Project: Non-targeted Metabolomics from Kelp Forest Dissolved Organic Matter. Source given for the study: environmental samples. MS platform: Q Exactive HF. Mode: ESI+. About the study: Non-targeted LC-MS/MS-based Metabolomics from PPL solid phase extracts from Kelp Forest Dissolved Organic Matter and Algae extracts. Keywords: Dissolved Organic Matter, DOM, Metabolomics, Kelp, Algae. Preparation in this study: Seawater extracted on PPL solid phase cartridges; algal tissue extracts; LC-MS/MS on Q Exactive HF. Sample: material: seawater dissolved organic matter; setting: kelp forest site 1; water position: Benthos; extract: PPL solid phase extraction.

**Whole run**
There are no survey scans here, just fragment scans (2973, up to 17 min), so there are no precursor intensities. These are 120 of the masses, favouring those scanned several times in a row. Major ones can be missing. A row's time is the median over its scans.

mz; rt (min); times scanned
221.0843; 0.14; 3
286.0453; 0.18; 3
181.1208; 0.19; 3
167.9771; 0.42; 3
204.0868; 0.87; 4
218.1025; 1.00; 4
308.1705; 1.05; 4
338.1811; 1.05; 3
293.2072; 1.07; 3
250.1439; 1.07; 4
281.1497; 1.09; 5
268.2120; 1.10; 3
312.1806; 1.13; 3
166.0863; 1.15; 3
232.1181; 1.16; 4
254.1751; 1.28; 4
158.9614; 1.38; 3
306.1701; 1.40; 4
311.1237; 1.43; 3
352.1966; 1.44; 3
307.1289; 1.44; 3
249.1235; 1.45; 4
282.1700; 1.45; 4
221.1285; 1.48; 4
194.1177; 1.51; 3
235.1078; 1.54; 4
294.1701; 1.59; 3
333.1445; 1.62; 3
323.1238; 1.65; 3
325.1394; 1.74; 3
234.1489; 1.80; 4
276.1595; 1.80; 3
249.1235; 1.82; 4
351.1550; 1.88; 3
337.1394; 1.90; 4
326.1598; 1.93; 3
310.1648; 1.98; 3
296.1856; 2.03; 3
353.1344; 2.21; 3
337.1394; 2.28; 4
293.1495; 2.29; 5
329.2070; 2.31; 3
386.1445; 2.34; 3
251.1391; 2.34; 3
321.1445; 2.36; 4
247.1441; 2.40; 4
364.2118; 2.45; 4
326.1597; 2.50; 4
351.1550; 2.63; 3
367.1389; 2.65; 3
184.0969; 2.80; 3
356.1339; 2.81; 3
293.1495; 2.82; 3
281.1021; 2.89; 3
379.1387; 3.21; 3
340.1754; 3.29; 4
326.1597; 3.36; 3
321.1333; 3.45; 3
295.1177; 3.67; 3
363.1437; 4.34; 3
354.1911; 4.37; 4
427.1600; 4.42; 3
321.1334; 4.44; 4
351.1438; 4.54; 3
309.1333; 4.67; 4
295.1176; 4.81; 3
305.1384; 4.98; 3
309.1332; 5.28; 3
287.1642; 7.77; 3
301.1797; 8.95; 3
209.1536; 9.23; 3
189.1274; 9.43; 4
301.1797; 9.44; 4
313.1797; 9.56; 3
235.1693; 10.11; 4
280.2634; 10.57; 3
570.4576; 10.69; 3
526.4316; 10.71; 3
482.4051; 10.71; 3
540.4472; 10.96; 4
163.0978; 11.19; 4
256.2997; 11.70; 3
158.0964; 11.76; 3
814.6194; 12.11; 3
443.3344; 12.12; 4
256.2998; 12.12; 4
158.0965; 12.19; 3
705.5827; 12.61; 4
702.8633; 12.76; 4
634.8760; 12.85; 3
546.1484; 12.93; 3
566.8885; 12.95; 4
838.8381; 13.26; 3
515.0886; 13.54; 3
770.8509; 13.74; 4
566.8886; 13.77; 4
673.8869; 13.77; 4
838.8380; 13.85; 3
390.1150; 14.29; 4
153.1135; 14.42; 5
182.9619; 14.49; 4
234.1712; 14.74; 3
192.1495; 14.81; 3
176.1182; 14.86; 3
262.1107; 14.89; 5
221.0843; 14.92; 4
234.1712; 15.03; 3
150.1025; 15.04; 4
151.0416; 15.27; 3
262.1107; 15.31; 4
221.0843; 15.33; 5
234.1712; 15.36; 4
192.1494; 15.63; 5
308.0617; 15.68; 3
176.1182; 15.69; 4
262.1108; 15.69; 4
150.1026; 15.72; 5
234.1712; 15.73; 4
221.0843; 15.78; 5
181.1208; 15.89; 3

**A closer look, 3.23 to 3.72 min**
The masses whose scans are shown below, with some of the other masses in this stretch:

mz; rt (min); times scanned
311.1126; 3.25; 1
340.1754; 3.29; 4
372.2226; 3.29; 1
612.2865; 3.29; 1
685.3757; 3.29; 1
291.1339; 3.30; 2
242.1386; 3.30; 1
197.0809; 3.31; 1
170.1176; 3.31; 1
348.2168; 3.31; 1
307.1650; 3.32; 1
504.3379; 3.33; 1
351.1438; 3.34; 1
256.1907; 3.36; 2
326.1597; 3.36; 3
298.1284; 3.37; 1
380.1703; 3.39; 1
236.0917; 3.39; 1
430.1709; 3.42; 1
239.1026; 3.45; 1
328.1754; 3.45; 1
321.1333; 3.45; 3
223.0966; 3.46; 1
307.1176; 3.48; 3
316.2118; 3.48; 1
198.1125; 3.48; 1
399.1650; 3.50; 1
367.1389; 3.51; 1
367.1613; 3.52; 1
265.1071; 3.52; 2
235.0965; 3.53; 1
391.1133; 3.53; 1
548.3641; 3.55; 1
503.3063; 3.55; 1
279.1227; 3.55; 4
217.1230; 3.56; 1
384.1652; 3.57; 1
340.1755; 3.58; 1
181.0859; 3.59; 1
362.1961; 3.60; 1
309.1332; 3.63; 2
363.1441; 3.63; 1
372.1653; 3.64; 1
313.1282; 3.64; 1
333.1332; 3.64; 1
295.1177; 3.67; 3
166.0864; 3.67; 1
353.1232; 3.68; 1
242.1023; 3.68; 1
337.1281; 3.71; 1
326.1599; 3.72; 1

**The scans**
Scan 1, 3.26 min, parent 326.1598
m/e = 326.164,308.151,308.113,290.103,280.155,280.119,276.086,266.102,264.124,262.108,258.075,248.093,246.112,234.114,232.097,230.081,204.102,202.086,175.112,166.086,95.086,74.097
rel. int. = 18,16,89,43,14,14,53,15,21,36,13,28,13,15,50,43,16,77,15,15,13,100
Composition C16H24NO6+; not identified further.
Peak formulas, by exact mass: m/z 326.164 C16H24NO6+ precursor; m/z 308.151 C16H22NO5+ (H2O lost); m/z 280.155 C15H22NO4+ (CH2O2 lost); m/z 280.119 C14H18NO5+ (C2H6O lost); m/z 266.102 C13H16NO5+ (C3H8O lost); m/z 264.124 C14H18NO4+ (C2H6O2 lost); m/z 262.108 C14H16NO4+; m/z 248.093 C13H14NO4+; m/z 234.114 C13H16NO3+ (C3H8O3 lost); m/z 232.097 C13H14NO3+; m/z 204.102 C12H14NO2+; m/z 175.112 C12H15O+; m/z 166.086 C9H12NO2+; m/z 95.086 C7H11+; m/z 74.097 C4H12N+

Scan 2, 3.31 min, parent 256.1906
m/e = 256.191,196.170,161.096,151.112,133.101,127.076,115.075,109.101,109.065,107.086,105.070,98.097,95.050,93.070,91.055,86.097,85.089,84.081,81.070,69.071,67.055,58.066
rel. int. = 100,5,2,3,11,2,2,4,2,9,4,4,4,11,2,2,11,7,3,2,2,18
Composition C14H26NO3+; not identified further.
Peak formulas, by exact mass: m/z 256.191 C14H26NO3+ precursor; m/z 196.170 C12H22NO+ (C2H4O2 lost); m/z 161.096 C11H13O+; m/z 151.112 C10H15O+; m/z 133.101 C10H13+; m/z 127.076 C7H11O2+; m/z 115.075 C6H11O2+; m/z 109.101 C8H13+; m/z 109.065 C7H9O+; m/z 107.086 C8H11+; m/z 105.070 C8H9+; m/z 98.097 C6H12N+; m/z 95.050 C6H7O+; m/z 93.070 C7H9+; m/z 91.055 C7H7+; m/z 86.097 C5H12N+; m/z 84.081 C5H10N+; m/z 81.070 C6H9+; m/z 69.071 C5H9+; m/z 67.055 C5H7+; m/z 58.066 C3H8N+

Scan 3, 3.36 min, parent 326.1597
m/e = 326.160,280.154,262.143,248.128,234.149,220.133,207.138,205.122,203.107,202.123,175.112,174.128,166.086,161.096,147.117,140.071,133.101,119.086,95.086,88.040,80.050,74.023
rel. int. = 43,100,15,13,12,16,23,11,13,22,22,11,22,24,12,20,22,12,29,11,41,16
Ion C16H24NO6+, likely [M+H]+ of C16H23NO6; structure open. Class: Carboxylic acids and derivatives.
Candidates for C16H23NO6 [M+H]+, with the chance of each: COC(=O)CC1C(C(C)=CC=CC(C)C(=O)O)CNC1C(=O)O (in silico): 0.09; CC(=CC=CC(C)(C)C(=O)O)C1CNC(C(=O)O)C1CC(=O)O: 0.06; COC(=O)C(C)C=CC=C(C)C1CNC(C(=O)O)C1CC(=O)O (in silico): 0.03; not listed: 0.82
Peak formulas, by exact mass: m/z 326.160 C16H24NO6+ precursor; m/z 280.154 C15H22NO4+ (CH2O2 lost); m/z 234.149 C14H20NO2+ (C2H4O4 lost); m/z 220.133 C13H18NO2+; m/z 207.138 C13H19O2+; m/z 205.122 C13H17O2+; m/z 203.107 C13H15O2+; m/z 202.123 C13H16NO+; m/z 175.112 C12H15O+; m/z 174.128 C12H16N+; m/z 166.086 C9H12NO2+; m/z 161.096 C11H13O+; m/z 147.117 C11H15+; m/z 140.071 C7H10NO2+; m/z 133.101 C10H13+; m/z 119.086 C9H11+; m/z 95.086 C7H11+; m/z 88.040 C3H6NO2+; m/z 80.050 C5H6N+; m/z 74.023 C2H4NO2+

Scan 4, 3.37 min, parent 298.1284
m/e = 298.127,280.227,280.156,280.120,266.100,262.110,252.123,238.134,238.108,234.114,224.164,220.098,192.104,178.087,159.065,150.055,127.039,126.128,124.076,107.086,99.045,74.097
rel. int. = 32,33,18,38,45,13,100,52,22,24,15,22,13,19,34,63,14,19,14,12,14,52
Composition C14H20NO6+; not identified further.
Peak formulas, by exact mass: m/z 298.127 C14H20NO6+ precursor; m/z 252.123 C13H18NO4+ (CH2O2 lost); m/z 238.108 C12H16NO4+ (C2H4O2 lost); m/z 234.114 C13H16NO3+ (CH2O2 + H2O lost); m/z 220.098 C12H14NO3+ (C2H6O3 lost); m/z 178.087 C10H12NO2+; m/z 159.065 C7H11O4+; m/z 150.055 C8H8NO2+; m/z 127.039 C6H7O3+; m/z 126.128 C8H16N+; m/z 124.076 C7H10NO+; m/z 107.086 C8H11+; m/z 99.045 C5H7O2+; m/z 74.097 C4H12N+

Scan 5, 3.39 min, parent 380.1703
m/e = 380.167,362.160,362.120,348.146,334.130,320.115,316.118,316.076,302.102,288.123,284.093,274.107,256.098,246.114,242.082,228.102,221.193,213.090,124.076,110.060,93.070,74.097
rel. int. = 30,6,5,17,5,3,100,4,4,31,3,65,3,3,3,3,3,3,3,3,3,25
Composition C19H26NO7+; not identified further.
Peak formulas, by exact mass: m/z 380.167 C19H26NO7+ precursor; m/z 362.160 C19H24NO6+ (H2O lost); m/z 348.146 C18H22NO6+ (CH4O lost); m/z 334.130 C17H20NO6+ (C2H6O lost); m/z 316.118 C17H18NO5+; m/z 288.123 C16H18NO4+ (C3H8O3 lost); m/z 274.107 C15H16NO4+; m/z 74.097 C4H12N+

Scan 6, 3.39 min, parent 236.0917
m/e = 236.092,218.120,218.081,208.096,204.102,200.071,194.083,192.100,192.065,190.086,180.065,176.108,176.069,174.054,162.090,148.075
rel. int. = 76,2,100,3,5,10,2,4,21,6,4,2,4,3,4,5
Composition C12H14NO4+; not identified further.
Peak formulas, by exact mass: m/z 236.092 C12H14NO4+ precursor; m/z 218.081 C12H12NO3+ (H2O lost); m/z 200.071 C12H10NO2+ (2 H2O lost); m/z 192.065 C10H10NO3+ (C2H4O lost); m/z 180.065 C9H10NO3+ (C3H4O lost)

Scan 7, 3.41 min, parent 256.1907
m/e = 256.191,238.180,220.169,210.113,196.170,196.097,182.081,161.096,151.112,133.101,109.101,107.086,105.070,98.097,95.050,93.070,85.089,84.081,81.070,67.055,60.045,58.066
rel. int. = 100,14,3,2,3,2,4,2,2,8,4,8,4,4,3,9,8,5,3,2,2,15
Composition C14H26NO3+; not identified further.
Peak formulas, by exact mass: m/z 256.191 C14H26NO3+ precursor; m/z 238.180 C14H24NO2+ (H2O lost); m/z 220.169 C14H22NO+ (2 H2O lost); m/z 196.170 C12H22NO+ (C2H4O2 lost); m/z 161.096 C11H13O+; m/z 151.112 C10H15O+; m/z 133.101 C10H13+; m/z 109.101 C8H13+; m/z 107.086 C8H11+; m/z 105.070 C8H9+; m/z 98.097 C6H12N+; m/z 95.050 C6H7O+; m/z 93.070 C7H9+; m/z 84.081 C5H10N+; m/z 81.070 C6H9+; m/z 67.055 C5H7+; m/z 60.045 C2H6NO+; m/z 58.066 C3H8N+

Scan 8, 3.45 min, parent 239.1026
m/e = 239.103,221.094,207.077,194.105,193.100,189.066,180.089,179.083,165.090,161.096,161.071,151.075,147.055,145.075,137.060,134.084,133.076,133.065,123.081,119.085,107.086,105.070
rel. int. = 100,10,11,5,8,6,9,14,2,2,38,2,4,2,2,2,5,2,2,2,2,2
Ion C11H15N2O4+, likely [M+H]+ of C11H14N2O4; structure open.
Candidates for C11H14N2O4 [M+H]+, with the chance of each: 3-[5-(3-methoxy-3-oxopropyl)pyrazin-2-yl]propanoic acid, COC(=O)CCc1cnc(CCC(=O)O)cn1: 0.17; not listed: 0.83
Peak formulas, by exact mass: m/z 239.103 C11H15N2O4+ precursor; m/z 221.094 C11H13N2O3+ (H2O lost); m/z 207.077 C10H11N2O3+ (CH4O lost); m/z 194.105 C10H14N2O2+•; m/z 189.066 C10H9N2O2+; m/z 180.089 C9H12N2O2+•; m/z 179.083 C9H11N2O2+ (C2H4O2 lost); m/z 161.071 C9H9N2O+ (C2H6O3 lost); m/z 151.075 C9H11O2+ (C2H4N2O2 lost); m/z 147.055 C8H7N2O+ (C3H8O3 lost); m/z 145.075 C9H9N2+ (C2H6O4 lost); m/z 137.060 C8H9O2+; m/z 133.076 C8H9N2+; m/z 133.065 C9H9O+; m/z 123.081 C8H11O+; m/z 119.085 C9H11+; m/z 107.086 C8H11+; m/z 105.070 C8H9+

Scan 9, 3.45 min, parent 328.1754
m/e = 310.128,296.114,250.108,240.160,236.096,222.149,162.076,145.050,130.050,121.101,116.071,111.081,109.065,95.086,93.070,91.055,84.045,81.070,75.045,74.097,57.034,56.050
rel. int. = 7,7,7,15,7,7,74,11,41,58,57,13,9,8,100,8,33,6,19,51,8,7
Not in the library, but it fragments like a known compound (CC(=CCNC(CCC(=O)O)C(=O)O)CCC=C(C)C(=O)O) offset by +14.0157 = +CH2. That gives C16H25NO6 ([M+H]+). The link is tentative.
Peak formulas, by exact mass: m/z 162.076 C6H12NO4+; m/z 130.050 C5H8NO3+; m/z 121.101 C9H13+; m/z 116.071 C5H10NO2+; m/z 111.081 C7H11O+; m/z 109.065 C7H9O+; m/z 95.086 C7H11+; m/z 93.070 C7H9+; m/z 91.055 C7H7+; m/z 84.045 C4H6NO+; m/z 81.070 C6H9+; m/z 75.045 C3H7O2+

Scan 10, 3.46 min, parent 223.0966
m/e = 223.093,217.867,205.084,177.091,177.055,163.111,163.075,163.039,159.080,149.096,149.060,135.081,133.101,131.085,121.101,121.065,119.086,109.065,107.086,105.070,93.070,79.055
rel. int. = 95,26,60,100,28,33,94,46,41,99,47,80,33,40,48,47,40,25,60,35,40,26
Precursor loses CH2O2 to 177.091, C2H4O2 to 163.075, CH2O2 + H2O to 159.080, C2H2O3 to 149.096. By mass alone: 149.096 C10H13O+, 135.081 C9H11O+, 133.101 C10H13+, 131.085 C10H11+, 121.101 C9H13+, 121.065 C8H9O+, 119.086 C9H11+, 109.065 C7H9O+, 107.086 C8H11+, 105.070 C8H9+, 93.070 C7H9+, 79.055 C6H7+. No confident formula. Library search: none.

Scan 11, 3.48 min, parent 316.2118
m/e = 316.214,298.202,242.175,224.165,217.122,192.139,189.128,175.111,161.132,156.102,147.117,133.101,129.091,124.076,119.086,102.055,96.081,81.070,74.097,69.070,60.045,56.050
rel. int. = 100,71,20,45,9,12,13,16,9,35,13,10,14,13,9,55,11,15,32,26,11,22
Ion C16H30NO5+, likely [M+H]+ of C16H29NO5; structure open.
Peak formulas, by exact mass: m/z 316.214 C16H30NO5+ precursor; m/z 298.202 C16H28NO4+ (H2O lost); m/z 242.175 C13H24NO3+ (C3H6O2 lost); m/z 224.165 C13H22NO2+ (C3H8O3 lost); m/z 217.122 C14H17O2+; m/z 189.128 C13H17O+; m/z 161.132 C12H17+; m/z 156.102 C8H14NO2+; m/z 147.117 C11H15+; m/z 133.101 C10H13+; m/z 129.091 C7H13O2+; m/z 124.076 C7H10NO+; m/z 119.086 C9H11+; m/z 102.055 C4H8NO2+; m/z 96.081 C6H10N+; m/z 81.070 C6H9+; m/z 74.097 C4H12N+; m/z 69.070 C5H9+; m/z 60.045 C2H6NO+; m/z 56.050 C3H6N+

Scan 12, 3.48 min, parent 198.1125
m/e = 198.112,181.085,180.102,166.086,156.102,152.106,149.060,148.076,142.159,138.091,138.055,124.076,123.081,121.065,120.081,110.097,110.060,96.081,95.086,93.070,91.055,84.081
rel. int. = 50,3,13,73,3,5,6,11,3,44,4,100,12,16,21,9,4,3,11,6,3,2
Composition C10H16NO3+; not identified further.
Peak formulas, by exact mass: m/z 198.112 C10H16NO3+ precursor; m/z 180.102 C10H14NO2+ (H2O lost); m/z 166.086 C9H12NO2+ (CH4O lost); m/z 149.060 C9H9O2+; m/z 148.076 C9H10NO+; m/z 138.091 C8H12NO+ (C2H4O2 lost); m/z 138.055 C7H8NO2+ (C3H8O lost); m/z 124.076 C7H10NO+ (C3H6O2 lost); m/z 123.081 C8H11O+ (C2H5NO2 lost); m/z 121.065 C8H9O+ (C2H7NO2 lost); m/z 120.081 C8H10N+ (C2H6O3 lost); m/z 110.097 C7H12N+ (C3H4O3 lost); m/z 95.086 C7H11+; m/z 93.070 C7H9+

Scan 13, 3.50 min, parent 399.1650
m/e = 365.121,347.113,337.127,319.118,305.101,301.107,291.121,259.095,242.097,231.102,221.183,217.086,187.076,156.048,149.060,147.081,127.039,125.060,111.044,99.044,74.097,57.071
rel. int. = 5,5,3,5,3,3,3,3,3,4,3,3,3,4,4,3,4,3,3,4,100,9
Ion formula probably C19H27O9+. Another ion of the same compound would help confirm this. Some main peaks are unassigned, so the spectrum may be mixed.

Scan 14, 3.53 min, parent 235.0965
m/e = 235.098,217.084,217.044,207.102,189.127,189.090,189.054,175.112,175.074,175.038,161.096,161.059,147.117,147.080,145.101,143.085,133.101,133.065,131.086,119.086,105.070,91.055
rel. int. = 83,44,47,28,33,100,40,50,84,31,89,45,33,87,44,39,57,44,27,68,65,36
Composition C13H15O4+; not identified further.
Peak formulas, by exact mass: m/z 235.098 C13H15O4+ precursor; m/z 207.102 C12H15O3+ (CO lost); m/z 175.038 C10H7O3+ (C3H8O lost); m/z 161.096 C11H13O+ (C2H2O3 lost); m/z 161.059 C10H9O2+ (C3H6O2 lost); m/z 147.117 C11H15+ (C2O4 lost); m/z 147.080 C10H11O+ (C3H4O3 lost); m/z 145.101 C11H13+ (C2H2O4 lost); m/z 143.085 C11H11+ (C2H4O4 lost); m/z 133.101 C10H13+; m/z 133.065 C9H9O+; m/z 131.086 C10H11+; m/z 119.086 C9H11+; m/z 105.070 C8H9+; m/z 91.055 C7H7+

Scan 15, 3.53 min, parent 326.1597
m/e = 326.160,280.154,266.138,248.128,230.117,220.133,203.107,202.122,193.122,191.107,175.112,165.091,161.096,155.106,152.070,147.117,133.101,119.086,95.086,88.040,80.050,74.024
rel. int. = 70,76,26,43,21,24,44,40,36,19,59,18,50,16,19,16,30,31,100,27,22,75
Ion C16H24NO6+, likely [M+H]+ of C16H23NO6; structure open. Class: Carboxylic acids and derivatives.
Candidates for C16H23NO6 [M+H]+, with the chance of each: COC(=O)C(C)C=CC=C(C)C1CNC(C(=O)O)C1CC(=O)O (in silico): 0.08; CC(=CC=CC(C)(C)C(=O)O)C1CNC(C(=O)O)C1CC(=O)O: 0.04; COC(=O)C1NCC(C(C)=CC=CC(C)C(=O)O)C1CC(=O)O (in silico): 0.03; COC(=O)CC1C(C(C)=CC=CC(C)C(=O)O)CNC1C(=O)O (in silico): 0.03; not listed: 0.82
Peak formulas, by exact mass: m/z 326.160 C16H24NO6+ precursor; m/z 266.138 C14H20NO4+ (C2H4O2 lost); m/z 230.117 C14H16NO2+; m/z 220.133 C13H18NO2+; m/z 203.107 C13H15O2+; m/z 202.122 C13H16NO+; m/z 193.122 C12H17O2+; m/z 191.107 C12H15O2+; m/z 175.112 C12H15O+; m/z 165.091 C10H13O2+; m/z 161.096 C11H13O+; m/z 155.106 C9H15O2+; m/z 152.070 C8H10NO2+; m/z 147.117 C11H15+; m/z 133.101 C10H13+; m/z 119.086 C9H11+; m/z 95.086 C7H11+; m/z 88.040 C3H6NO2+; m/z 80.050 C5H6N+; m/z 74.024 C2H4NO2+

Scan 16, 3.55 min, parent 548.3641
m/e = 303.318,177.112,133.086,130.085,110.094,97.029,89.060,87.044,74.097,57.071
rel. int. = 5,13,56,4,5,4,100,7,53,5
Composition C24H54NO12+; not identified further. Class: Organooxygen compounds.
Peak formulas, by exact mass: m/z 177.112 C8H17O4+; m/z 133.086 C6H13O3+; m/z 89.060 C4H9O2+; m/z 87.044 C4H7O2+; m/z 57.071 C4H9+

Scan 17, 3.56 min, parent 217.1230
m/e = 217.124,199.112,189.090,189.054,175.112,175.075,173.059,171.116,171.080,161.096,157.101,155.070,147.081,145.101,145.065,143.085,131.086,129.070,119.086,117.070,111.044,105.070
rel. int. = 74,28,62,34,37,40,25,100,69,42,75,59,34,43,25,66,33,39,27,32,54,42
Composition C14H17O2+; not identified further.
Peak formulas, by exact mass: m/z 217.124 C14H17O2+ precursor; m/z 199.112 C14H15O+ (H2O lost); m/z 175.112 C12H15O+ (C2H2O lost); m/z 173.059 C11H9O2+ (C3H8 lost); m/z 171.116 C13H15+ (CH2O2 lost); m/z 171.080 C12H11O+ (C2H6O lost); m/z 161.096 C11H13O+ (C3H4O lost); m/z 157.101 C12H13+ (C2H4O2 lost); m/z 147.081 C10H11O+ (C4H6O lost); m/z 145.101 C11H13+ (C3H4O2 lost); m/z 145.065 C10H9O+ (C4H8O lost); m/z 143.085 C11H11+ (C3H6O2 lost); m/z 131.086 C10H11+ (C4H6O2 lost); m/z 129.070 C10H9+ (C4H8O2 lost); m/z 119.086 C9H11+ (C5H6O2 lost); m/z 117.070 C9H9+; m/z 111.044 C6H7O2+; m/z 105.070 C8H9+

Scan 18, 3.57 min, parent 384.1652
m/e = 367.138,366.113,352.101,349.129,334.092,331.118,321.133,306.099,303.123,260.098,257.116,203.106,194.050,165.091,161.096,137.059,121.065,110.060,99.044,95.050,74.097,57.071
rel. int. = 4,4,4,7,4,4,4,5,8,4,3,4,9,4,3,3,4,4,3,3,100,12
Ion formula probably C18H26NO8+.
Peak formulas, by exact mass: m/z 349.129 C18H21O7+ (H2O + NH3 lost); m/z 331.118 C18H19O6+ (2 H2O + NH3 lost); m/z 306.099 C15H16NO6+; m/z 303.123 C17H19O5+; m/z 121.065 C8H9O+; m/z 74.097 C4H12N+; m/z 57.071 C4H9+

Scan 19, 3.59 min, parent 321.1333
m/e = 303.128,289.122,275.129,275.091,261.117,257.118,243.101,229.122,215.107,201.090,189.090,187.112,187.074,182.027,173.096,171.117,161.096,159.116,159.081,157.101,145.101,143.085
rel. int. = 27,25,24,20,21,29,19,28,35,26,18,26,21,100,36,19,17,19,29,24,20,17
Precursor loses CH2O2 to 275.129, CH2O2 + H2O to 257.118, C6H10O5 to 159.081, C6H8O6 to 145.101. By mass alone: 173.096 C12H13O+, 157.101 C12H13+, 145.101 C11H13+, 143.085 C11H11+. No confident formula. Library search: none.

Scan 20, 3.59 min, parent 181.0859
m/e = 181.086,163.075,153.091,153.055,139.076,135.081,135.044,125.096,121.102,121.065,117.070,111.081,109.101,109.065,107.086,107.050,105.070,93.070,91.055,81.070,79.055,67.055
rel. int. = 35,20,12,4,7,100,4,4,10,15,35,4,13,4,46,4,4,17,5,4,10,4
Composition C10H13O3+; not identified further.
Peak formulas, by exact mass: m/z 181.086 C10H13O3+ precursor; m/z 163.075 C10H11O2+ (H2O lost); m/z 153.091 C9H13O2+ (CO lost); m/z 139.076 C8H11O2+ (C2H2O lost); m/z 135.081 C9H11O+ (CH2O2 lost); m/z 121.065 C8H9O+ (C2H4O2 lost); m/z 117.070 C9H9+ (CH2O2 + H2O lost); m/z 111.081 C7H11O+ (C3H2O2 lost); m/z 109.101 C8H13+ (C2O3 lost); m/z 107.086 C8H11+ (C2H2O3 lost); m/z 107.050 C7H7O+ (C3H6O2 lost); m/z 93.070 C7H9+ (C3H4O3 lost); m/z 91.055 C7H7+ (C3H6O3 lost); m/z 79.055 C6H7+

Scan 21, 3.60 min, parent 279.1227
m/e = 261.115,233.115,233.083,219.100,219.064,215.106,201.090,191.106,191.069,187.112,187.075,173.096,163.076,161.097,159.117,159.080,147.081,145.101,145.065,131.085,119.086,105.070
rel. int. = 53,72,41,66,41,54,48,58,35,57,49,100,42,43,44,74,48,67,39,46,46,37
Precursor loses C5H8O4 to 147.081. By mass alone: 173.096 C12H13O+, 159.080 C11H11O+, 147.081 C10H11O+, 145.101 C11H13+, 131.085 C10H11+, 119.086 C9H11+, 105.070 C8H9+. No confident formula. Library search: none.

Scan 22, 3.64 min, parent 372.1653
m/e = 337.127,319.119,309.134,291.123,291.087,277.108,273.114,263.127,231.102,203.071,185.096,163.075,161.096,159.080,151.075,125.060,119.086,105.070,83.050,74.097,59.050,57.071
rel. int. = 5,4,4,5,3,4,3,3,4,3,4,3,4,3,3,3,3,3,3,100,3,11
Composition C17H26NO8+; not identified further.
Peak formulas, by exact mass: m/z 319.119 C17H19O6+ (2 H2O + NH3 lost); m/z 309.134 C16H21O6+ (CH5NO2 lost); m/z 291.123 C16H19O5+; m/z 231.102 C14H15O3+; m/z 57.071 C4H9+

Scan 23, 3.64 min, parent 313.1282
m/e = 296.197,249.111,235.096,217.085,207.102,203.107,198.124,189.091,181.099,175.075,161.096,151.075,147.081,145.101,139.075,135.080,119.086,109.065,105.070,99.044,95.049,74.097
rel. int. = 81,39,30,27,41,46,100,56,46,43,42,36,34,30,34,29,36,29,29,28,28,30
Ion C15H21O7+, likely [M+H]+ of C15H20O7; structure open.
Peak formulas, by exact mass: m/z 207.102 C12H15O3+; m/z 203.107 C13H15O2+; m/z 189.091 C12H13O2+; m/z 175.075 C11H11O2+; m/z 161.096 C11H13O+; m/z 151.075 C9H11O2+; m/z 147.081 C10H11O+; m/z 145.101 C11H13+; m/z 139.075 C8H11O2+; m/z 135.080 C9H11O+; m/z 119.086 C9H11+; m/z 109.065 C7H9O+; m/z 105.070 C8H9+; m/z 99.044 C5H7O2+; m/z 95.049 C6H7O+

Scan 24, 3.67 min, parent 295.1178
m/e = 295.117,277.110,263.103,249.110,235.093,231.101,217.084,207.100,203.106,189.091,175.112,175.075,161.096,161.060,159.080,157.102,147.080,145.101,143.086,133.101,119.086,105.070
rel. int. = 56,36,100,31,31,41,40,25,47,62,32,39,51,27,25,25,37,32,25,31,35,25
Ion C15H19O6+, likely [M+H]+ of C15H18O6; structure open.
Peak formulas, by exact mass: m/z 295.117 C15H19O6+ precursor; m/z 189.091 C12H13O2+; m/z 175.112 C12H15O+; m/z 175.075 C11H11O2+; m/z 161.096 C11H13O+; m/z 161.060 C10H9O2+; m/z 159.080 C11H11O+; m/z 157.102 C12H13+; m/z 147.080 C10H11O+; m/z 145.101 C11H13+; m/z 143.086 C11H11+; m/z 133.101 C10H13+; m/z 119.086 C9H11+; m/z 105.070 C8H9+

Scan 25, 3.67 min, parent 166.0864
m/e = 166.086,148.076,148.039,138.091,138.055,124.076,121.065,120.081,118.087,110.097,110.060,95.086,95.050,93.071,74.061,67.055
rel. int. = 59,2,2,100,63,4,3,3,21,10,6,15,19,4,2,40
Composition C9H12NO2+; not identified further.
Peak formulas, by exact mass: m/z 166.086 C9H12NO2+ precursor; m/z 138.091 C8H12NO+ (CO lost); m/z 138.055 C7H8NO2+ (C2H4 lost); m/z 110.097 C7H12N+ (C2O2 lost); m/z 110.060 C6H8NO+ (C3H4O lost); m/z 95.086 C7H11+ (C2HNO2 lost); m/z 95.050 C6H7O+ (C3H5NO lost); m/z 67.055 C5H7+ (C4H5NO2 lost)

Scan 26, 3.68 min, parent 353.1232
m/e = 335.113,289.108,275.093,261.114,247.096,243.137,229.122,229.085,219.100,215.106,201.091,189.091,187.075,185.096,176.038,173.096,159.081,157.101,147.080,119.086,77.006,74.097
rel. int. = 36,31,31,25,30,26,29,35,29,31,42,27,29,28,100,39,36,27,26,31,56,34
Ion formula probably C17H21O8+.
Peak formulas, by exact mass: m/z 335.113 C17H19O7+ (H2O lost); m/z 289.108 C16H17O5+ (CH2O2 + H2O lost); m/z 261.114 C15H17O4+ (C2H4O4 lost); m/z 229.122 C15H17O2+; m/z 201.091 C13H13O2+; m/z 189.091 C12H13O2+; m/z 187.075 C12H11O2+; m/z 185.096 C13H13O+; m/z 173.096 C12H13O+; m/z 159.081 C11H11O+; m/z 157.101 C12H13+; m/z 147.080 C10H11O+; m/z 119.086 C9H11+

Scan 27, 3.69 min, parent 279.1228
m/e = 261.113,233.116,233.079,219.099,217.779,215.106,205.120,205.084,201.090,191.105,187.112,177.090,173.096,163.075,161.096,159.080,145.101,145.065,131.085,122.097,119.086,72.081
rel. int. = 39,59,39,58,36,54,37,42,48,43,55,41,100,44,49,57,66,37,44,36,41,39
Precursor loses H2O to 261.113. By mass alone: 161.096 C11H13O+, 122.097 C8H12N+, 119.086 C9H11+, 72.081 C4H10N+. No confident formula. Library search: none.

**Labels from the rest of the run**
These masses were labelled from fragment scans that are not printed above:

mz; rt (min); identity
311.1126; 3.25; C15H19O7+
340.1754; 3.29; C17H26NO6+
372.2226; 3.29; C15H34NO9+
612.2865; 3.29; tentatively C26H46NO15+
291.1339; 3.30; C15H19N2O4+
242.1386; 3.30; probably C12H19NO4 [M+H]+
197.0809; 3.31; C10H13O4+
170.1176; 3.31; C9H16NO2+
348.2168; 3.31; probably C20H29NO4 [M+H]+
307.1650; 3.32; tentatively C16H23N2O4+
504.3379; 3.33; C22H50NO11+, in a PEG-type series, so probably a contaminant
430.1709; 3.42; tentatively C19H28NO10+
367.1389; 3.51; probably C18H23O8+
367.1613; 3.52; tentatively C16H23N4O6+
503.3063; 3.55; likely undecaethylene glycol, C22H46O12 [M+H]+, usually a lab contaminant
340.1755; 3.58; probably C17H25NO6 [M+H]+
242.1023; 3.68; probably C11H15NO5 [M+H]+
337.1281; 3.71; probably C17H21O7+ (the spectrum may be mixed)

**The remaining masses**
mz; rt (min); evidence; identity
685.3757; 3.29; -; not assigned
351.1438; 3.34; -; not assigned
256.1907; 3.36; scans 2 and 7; C14H26NO3+
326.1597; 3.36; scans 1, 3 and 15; probably C16H23NO6 [M+H]+
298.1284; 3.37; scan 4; C14H20NO6+
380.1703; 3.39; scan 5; C19H26NO7+
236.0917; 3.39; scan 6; C12H14NO4+
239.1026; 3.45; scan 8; probably C11H14N2O4 [M+H]+
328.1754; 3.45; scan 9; probably C16H25NO6 [M+H]+
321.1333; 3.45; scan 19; not assigned
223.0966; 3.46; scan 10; not assigned
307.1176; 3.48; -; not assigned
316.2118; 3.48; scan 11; probably C16H29NO5 [M+H]+
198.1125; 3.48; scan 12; C10H16NO3+
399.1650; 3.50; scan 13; tentatively C19H27O9+ (the spectrum may be mixed)
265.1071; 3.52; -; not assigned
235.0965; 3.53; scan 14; C13H15O4+
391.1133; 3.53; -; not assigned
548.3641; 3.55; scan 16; C24H54NO12+, in a PEG-type series, so probably a contaminant
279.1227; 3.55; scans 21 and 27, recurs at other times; not assigned (perhaps background, or a peak's tail)
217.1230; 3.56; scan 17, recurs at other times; C14H17O2+ (perhaps background, or a peak's tail)
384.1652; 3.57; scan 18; tentatively C18H26NO8+
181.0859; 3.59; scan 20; C10H13O3+
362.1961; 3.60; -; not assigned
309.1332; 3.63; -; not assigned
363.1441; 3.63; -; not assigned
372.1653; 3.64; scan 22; C17H26NO8+
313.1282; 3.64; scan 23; probably C15H20O7 [M+H]+
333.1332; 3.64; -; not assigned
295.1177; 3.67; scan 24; probably C15H18O6 [M+H]+
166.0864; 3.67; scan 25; C9H12NO2+
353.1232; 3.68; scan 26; tentatively C17H21O8+
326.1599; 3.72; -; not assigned